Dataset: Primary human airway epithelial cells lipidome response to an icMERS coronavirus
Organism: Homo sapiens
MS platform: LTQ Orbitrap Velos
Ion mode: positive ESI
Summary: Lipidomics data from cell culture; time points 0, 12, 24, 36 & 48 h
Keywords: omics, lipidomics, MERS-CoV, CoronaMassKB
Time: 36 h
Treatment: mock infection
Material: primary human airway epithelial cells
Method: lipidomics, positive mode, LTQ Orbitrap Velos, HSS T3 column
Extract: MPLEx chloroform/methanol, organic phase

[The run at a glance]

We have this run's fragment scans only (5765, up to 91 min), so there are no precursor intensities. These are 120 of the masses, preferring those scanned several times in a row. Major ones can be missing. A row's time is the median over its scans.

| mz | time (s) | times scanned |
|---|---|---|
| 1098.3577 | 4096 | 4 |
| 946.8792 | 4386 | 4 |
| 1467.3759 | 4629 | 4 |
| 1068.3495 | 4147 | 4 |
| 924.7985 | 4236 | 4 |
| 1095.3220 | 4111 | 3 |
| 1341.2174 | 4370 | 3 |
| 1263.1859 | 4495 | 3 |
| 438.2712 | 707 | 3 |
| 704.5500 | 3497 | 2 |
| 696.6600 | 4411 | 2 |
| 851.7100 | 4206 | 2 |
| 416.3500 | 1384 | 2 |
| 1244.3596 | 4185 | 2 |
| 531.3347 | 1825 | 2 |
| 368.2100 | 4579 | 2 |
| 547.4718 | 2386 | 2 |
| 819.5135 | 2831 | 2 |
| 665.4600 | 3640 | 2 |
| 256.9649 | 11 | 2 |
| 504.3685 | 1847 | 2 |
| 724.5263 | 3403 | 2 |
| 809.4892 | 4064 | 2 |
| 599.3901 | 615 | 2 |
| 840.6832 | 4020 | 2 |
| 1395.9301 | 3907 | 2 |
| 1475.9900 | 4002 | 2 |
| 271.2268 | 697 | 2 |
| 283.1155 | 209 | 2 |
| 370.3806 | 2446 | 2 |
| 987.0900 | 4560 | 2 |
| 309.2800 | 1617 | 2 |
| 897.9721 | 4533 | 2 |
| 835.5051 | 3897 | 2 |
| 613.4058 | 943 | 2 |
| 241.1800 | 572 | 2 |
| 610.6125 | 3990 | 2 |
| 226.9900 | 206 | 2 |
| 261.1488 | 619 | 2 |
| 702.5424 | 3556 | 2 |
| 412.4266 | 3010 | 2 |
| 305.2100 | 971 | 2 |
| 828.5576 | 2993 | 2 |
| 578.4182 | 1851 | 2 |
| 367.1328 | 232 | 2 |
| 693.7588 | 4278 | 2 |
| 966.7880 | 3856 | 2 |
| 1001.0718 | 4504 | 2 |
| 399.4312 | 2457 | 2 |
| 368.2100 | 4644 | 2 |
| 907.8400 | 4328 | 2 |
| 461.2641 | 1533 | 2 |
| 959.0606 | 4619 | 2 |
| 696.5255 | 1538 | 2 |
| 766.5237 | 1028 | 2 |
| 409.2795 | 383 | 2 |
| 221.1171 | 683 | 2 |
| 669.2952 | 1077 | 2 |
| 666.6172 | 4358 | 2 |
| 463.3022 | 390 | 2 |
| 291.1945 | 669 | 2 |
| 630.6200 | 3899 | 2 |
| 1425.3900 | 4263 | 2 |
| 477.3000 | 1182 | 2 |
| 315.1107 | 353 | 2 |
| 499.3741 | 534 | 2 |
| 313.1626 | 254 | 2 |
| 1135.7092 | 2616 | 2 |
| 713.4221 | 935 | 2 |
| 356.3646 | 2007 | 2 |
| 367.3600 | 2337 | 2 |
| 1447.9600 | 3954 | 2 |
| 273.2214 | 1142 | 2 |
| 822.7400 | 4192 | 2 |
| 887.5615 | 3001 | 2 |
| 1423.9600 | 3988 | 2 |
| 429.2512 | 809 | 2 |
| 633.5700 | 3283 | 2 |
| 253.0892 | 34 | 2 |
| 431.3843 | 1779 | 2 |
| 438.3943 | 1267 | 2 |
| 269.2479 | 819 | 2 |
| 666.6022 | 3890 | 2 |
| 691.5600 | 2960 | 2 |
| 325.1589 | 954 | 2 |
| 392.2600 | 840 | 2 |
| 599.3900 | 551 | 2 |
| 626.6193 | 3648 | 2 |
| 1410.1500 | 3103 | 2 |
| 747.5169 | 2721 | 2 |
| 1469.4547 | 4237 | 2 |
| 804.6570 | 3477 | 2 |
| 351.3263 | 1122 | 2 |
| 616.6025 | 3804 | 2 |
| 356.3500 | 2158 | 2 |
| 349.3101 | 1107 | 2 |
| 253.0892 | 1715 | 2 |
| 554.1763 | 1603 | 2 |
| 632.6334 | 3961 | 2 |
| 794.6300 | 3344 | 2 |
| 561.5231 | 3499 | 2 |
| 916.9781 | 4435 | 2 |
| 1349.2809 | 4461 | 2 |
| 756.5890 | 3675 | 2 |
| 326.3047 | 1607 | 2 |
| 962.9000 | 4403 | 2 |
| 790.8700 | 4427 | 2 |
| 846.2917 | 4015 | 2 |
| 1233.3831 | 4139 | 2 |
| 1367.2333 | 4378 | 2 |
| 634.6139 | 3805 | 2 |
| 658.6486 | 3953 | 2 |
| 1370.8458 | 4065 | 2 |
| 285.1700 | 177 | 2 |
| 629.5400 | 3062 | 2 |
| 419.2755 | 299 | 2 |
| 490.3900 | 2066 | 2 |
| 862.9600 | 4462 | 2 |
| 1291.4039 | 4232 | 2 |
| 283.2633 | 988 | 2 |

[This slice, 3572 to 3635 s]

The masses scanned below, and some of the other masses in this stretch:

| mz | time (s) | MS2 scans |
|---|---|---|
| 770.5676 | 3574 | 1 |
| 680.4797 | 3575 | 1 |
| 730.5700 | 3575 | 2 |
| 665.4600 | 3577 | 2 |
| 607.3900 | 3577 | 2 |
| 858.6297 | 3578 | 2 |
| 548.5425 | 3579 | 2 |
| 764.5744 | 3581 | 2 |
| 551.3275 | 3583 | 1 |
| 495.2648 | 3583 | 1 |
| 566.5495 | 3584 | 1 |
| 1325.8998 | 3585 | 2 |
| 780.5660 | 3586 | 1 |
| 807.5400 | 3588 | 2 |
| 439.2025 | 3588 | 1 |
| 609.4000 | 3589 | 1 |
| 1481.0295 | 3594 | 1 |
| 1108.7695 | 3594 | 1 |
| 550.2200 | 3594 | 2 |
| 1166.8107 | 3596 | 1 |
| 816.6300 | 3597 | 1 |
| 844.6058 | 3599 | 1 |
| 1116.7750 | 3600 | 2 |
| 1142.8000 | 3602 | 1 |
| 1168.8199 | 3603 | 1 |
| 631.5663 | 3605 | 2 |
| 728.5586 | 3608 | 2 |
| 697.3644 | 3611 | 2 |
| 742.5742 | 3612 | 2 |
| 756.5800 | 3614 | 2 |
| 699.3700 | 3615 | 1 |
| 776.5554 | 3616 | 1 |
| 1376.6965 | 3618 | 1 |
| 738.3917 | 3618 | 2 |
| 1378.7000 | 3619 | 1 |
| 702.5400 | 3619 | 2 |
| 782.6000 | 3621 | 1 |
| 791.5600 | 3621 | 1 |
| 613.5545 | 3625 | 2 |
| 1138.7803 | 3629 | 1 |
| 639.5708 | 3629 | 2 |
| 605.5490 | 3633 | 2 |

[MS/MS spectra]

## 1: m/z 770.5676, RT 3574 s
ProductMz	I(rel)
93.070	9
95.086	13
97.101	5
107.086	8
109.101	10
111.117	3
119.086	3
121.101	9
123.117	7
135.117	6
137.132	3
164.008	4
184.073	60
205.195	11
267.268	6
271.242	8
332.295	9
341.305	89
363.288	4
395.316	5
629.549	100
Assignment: Ion formula C43H81NO8P+; adduct and structure open. (p = 1.00).
Fragment ions:
629.549 = C41H73O4+ loss of C2H8NO4P
395.316 = C24H43O4+
341.305 = C21H41O3+
332.295 = C22H38NO+
271.242 = C20H31+
267.268 = C18H35O+
205.195 = C15H25+
184.073 = C5H15NO4P+
135.117 = C10H15+
123.117 = C9H15+
121.101 = C9H13+
109.101 = C8H13+
107.086 = C8H11+
97.101 = C7H13+
95.086 = C7H11+
93.070 = C7H9+

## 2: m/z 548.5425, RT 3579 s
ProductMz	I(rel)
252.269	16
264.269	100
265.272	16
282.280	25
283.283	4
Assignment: ceramide; Cer 18:1;O2/18:0; C36H71NO3; [M+H-H2O]+.
Fragment ions:
282.280 = C18H36NO+
264.269 = C18H34N+
252.269 = C17H34N+

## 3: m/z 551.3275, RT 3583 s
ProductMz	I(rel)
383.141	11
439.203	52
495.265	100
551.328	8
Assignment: Likely formula C34H47O4P ([M+H]+, ion C34H48O4P+). (p = 0.75).
Fragment ions:
551.328 = precursor
495.265 = C30H40O4P+ loss of C4H8
439.203 = C26H32O4P+ loss of C8H16
383.141 = C22H24O4P+ loss of C12H24
Ranked candidates for C34H47O4P [M+H]+:
bis(2,4-ditert-butylphenyl) phenyl phosphate, CC(C)(C)c1ccc(OP(=O)(Oc2ccccc2)Oc2ccc(C(C)(C)C)cc2C(C)(C)C)c(C(C)(C)C)c1 0.28
CC(C)(C)c1ccc(OP(=O)(Oc2ccc(C(C)(C)C)cc2)Oc2ccc(C(C)(C)C)cc2C(C)(C)C)cc1 (in silico) 0.03
not listed 0.69

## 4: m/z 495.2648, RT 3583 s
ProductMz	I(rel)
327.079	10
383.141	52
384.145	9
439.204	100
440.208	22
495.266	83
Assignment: Ion formula C30H40O4P+; adduct and structure open. (p = 1.00).
Fragment ions:
495.266 = precursor
439.204 = C26H32O4P+ loss of C4H8
383.141 = C22H24O4P+ loss of C8H16
327.079 = C18H16O4P+ loss of C12H24

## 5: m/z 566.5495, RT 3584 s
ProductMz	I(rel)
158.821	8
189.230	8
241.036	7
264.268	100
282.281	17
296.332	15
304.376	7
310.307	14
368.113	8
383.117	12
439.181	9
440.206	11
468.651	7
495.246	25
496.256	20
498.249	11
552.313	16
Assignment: Fragments are those of a ceramide. Mass fits Cer 18:1;O2/18:0, C36H71NO3, as [M+H]+.
Fragment ions:
296.332 = C20H42N+
264.268 = C18H34N+

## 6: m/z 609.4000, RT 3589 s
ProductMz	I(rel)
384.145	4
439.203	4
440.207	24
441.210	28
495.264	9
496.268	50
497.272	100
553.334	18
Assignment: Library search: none. Tentative formulas, best first: C34H57O9+, score 0.31.

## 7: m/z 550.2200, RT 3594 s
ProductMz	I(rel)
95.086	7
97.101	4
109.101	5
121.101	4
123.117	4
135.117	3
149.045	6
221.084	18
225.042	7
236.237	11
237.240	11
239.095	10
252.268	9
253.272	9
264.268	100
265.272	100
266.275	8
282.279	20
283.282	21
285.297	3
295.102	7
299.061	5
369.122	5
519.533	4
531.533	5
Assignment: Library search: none. No formula scored well. Low-mass fragments fit 109.101 C8H13+, 95.086 C7H11+.

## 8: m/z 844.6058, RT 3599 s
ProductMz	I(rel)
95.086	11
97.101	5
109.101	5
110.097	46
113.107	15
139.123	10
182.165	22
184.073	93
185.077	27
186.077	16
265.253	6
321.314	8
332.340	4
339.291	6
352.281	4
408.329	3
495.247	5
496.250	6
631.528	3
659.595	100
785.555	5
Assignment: PS 40:2, C46H86NO10P, [M+H]+; phosphatidylserine by its class-specific fragments.
Fragment ions:
659.595 = C43H79O4+ loss of C3H8NO6P
339.291 = C21H39O3+
321.314 = C22H41O+
265.253 = C18H33O+
110.097 = C7H12N+
109.101 = C8H13+
97.101 = C7H13+
95.086 = C7H11+

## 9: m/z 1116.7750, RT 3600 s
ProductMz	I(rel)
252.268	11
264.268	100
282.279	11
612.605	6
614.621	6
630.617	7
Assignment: Tentatively iGb3Cer d18:1/24:1, CCCCCCCCC=CCCCCCCCCCCCCCC(=O)NC(COC1OC(CO)C(OC2OC(CO)C(O)C(OC3OC(CO)C(O)C(O)C3O)C2O)C(O)C1O)C(O)C=CCCCCCCCCCCCCC or a related isomer (C60H111NO18, [M+H-H2O]+). (p = 0.51).
Fragment ions:
630.617 = C42H80NO2+
614.621 = C42H80NO+
282.279 = C18H36NO+
264.268 = C18H34N+
252.268 = C17H34N+

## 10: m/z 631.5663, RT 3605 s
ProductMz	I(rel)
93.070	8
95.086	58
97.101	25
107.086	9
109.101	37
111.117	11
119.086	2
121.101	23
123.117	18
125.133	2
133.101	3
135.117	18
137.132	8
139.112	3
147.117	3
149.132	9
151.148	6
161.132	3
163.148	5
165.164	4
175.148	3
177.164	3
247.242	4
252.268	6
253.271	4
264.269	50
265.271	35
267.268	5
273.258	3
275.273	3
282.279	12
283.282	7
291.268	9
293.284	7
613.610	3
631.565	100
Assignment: Best ion formula, uncertain: C41H75O4+. This scan alone may not settle the call. (p = 0.71).
Fragment ions:
631.565 = precursor
293.284 = C20H37O+
291.268 = C20H35O+
275.273 = C20H35+
273.258 = C20H33+
267.268 = C18H35O+
247.242 = C18H31+
177.164 = C13H21+
175.148 = C13H19+
165.164 = C12H21+
163.148 = C12H19+
161.132 = C12H17+
151.148 = C11H19+
149.132 = C11H17+
147.117 = C11H15+
139.112 = C9H15O+
137.132 = C10H17+
135.117 = C10H15+
133.101 = C10H13+
123.117 = C9H15+
121.101 = C9H13+
111.117 = C8H15+
109.101 = C8H13+
107.086 = C8H11+
97.101 = C7H13+
95.086 = C7H11+
93.070 = C7H9+

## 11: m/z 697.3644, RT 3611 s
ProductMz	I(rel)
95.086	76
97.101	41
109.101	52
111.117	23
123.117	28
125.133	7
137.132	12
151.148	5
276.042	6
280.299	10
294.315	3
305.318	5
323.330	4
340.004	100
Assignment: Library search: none. No formula scored well. Low-mass fragments fit 151.148 C11H19+, 137.132 C10H17+, 125.133 C9H17+, 123.117 C9H15+, 111.117 C8H15+, 109.101 C8H13+, 97.101 C7H13+, 95.086 C7H11+.

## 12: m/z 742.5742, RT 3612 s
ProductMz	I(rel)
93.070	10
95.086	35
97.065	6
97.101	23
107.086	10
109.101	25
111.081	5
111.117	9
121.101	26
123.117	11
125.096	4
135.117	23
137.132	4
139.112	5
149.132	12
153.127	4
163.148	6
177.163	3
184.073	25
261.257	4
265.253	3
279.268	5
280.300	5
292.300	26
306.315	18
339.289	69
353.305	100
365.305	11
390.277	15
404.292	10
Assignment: Best ion formula, uncertain: C42H81NO7P+.
Fragment ions:
365.305 = C23H41O3+
353.305 = C22H41O3+
339.289 = C21H39O3+
306.315 = C21H40N+
292.300 = C20H38N+
280.300 = C19H38N+
279.268 = C19H35O+
261.257 = C19H33+
184.073 = C5H15NO4P+
163.148 = C12H19+
153.127 = C10H17O+
149.132 = C11H17+
139.112 = C9H15O+
135.117 = C10H15+
125.096 = C8H13O+
123.117 = C9H15+
121.101 = C9H13+
111.117 = C8H15+
111.081 = C7H11O+
109.101 = C8H13+
107.086 = C8H11+
97.101 = C7H13+
97.065 = C6H9O+
95.086 = C7H11+
93.070 = C7H9+

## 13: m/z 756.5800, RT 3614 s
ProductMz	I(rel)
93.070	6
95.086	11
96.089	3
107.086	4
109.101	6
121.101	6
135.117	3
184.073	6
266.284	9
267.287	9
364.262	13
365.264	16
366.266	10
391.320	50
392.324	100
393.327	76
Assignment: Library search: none. No formula scored well. Low-mass fragments fit 121.101 C9H13+, 109.101 C8H13+, 95.086 C7H11+, 93.070 C7H9+.

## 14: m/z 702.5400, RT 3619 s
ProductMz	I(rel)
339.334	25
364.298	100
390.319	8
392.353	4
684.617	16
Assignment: Likely formula C39H76NO7P ([M+H]+, ion C39H77NO7P+). (p = 0.92). Likely class: Glycerophospholipids. This scan alone may not settle the call.
Fragment ions:
392.353 = C25H46NO2+

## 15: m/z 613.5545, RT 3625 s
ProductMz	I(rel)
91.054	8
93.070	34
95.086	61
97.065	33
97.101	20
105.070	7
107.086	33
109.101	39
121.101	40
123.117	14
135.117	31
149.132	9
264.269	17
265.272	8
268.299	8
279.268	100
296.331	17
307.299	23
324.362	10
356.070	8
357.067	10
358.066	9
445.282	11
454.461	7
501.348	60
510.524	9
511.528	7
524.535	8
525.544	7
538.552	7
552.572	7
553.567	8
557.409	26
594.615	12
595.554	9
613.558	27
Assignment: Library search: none. No formula scored well. Low-mass fragments fit 149.132 C11H17+, 135.117 C10H15+, 123.117 C9H15+, 121.101 C9H13+, 109.101 C8H13+, 107.086 C8H11+, 105.070 C8H9+, 97.101 C7H13+, 95.086 C7H11+, 93.070 C7H9+, 91.054 C7H7+.

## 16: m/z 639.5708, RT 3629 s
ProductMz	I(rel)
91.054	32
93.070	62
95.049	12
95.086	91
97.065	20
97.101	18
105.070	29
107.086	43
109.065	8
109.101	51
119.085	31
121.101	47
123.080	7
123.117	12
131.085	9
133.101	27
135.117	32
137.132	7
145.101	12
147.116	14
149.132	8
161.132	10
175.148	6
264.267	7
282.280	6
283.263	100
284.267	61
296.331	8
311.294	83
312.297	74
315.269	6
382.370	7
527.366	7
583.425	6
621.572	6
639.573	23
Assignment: Best ion formula, uncertain: C43H75O3+.
Fragment ions:
639.573 = precursor
315.269 = C22H35O+
311.294 = C20H39O2+
283.263 = C18H35O2+
175.148 = C13H19+
161.132 = C12H17+
149.132 = C11H17+
147.116 = C11H15+
145.101 = C11H13+
137.132 = C10H17+
135.117 = C10H15+
133.101 = C10H13+
131.085 = C10H11+
123.117 = C9H15+
123.080 = C8H11O+
121.101 = C9H13+
119.085 = C9H11+
109.101 = C8H13+
109.065 = C7H9O+
107.086 = C8H11+
105.070 = C8H9+
97.101 = C7H13+
97.065 = C6H9O+
95.086 = C7H11+
95.049 = C6H7O+
93.070 = C7H9+
91.054 = C7H7+

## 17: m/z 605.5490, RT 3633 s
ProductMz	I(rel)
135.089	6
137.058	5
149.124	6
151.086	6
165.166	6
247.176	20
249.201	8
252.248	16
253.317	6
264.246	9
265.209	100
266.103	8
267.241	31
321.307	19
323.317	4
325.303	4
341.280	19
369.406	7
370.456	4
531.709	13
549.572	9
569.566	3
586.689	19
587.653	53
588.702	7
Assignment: Ion formula C39H73O4+; adduct and structure open. This scan alone may not settle the call.

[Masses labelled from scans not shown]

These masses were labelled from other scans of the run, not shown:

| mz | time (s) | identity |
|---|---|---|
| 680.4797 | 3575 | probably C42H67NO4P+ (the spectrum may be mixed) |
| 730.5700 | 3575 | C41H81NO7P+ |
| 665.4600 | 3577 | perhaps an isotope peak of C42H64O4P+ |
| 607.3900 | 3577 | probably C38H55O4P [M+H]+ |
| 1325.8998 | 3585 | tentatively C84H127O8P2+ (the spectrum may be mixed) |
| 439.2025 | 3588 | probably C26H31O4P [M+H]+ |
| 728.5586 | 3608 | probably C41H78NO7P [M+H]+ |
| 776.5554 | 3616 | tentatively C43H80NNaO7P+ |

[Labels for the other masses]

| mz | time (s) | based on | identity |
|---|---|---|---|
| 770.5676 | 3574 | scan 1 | C43H81NO8P+ |
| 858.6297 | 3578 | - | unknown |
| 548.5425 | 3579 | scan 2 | Cer 18:1;O2/18:0, C36H71NO3 [M+H-H2O]+ |
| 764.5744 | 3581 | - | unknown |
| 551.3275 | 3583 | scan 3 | probably C34H47O4P [M+H]+ |
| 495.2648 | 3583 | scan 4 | C30H40O4P+ |
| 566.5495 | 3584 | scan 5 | Cer 18:1;O2/18:0, C36H71NO3 [M+H]+ |
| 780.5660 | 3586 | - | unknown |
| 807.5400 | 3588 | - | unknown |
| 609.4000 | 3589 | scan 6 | unknown |
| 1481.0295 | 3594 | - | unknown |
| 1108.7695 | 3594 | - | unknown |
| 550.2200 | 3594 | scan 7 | unknown |
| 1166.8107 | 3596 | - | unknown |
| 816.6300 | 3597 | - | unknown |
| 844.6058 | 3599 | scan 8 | PS 40:2, C46H86NO10P [M+H]+ |
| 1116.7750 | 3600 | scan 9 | tentatively iGb3Cer d18:1/24:1 or an isomer, C60H111NO18 [M+H-H2O]+ |
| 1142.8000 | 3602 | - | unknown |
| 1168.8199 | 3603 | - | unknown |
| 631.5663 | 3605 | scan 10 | tentatively C41H75O4+ |
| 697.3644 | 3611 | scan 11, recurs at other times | unknown (perhaps background, or a peak's tail) |
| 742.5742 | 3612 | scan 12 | tentatively C42H81NO7P+ |
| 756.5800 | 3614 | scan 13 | unknown |
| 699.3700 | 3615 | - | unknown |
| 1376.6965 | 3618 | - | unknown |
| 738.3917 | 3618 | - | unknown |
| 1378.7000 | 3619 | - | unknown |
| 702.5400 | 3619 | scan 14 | probably C39H76NO7P [M+H]+ |
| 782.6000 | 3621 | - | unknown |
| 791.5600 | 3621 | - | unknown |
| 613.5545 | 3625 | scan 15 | unknown |
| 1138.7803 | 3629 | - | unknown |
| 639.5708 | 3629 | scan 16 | tentatively C43H75O3+ |
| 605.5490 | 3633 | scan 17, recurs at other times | probably C39H73O4+ (perhaps background, or a peak's tail) |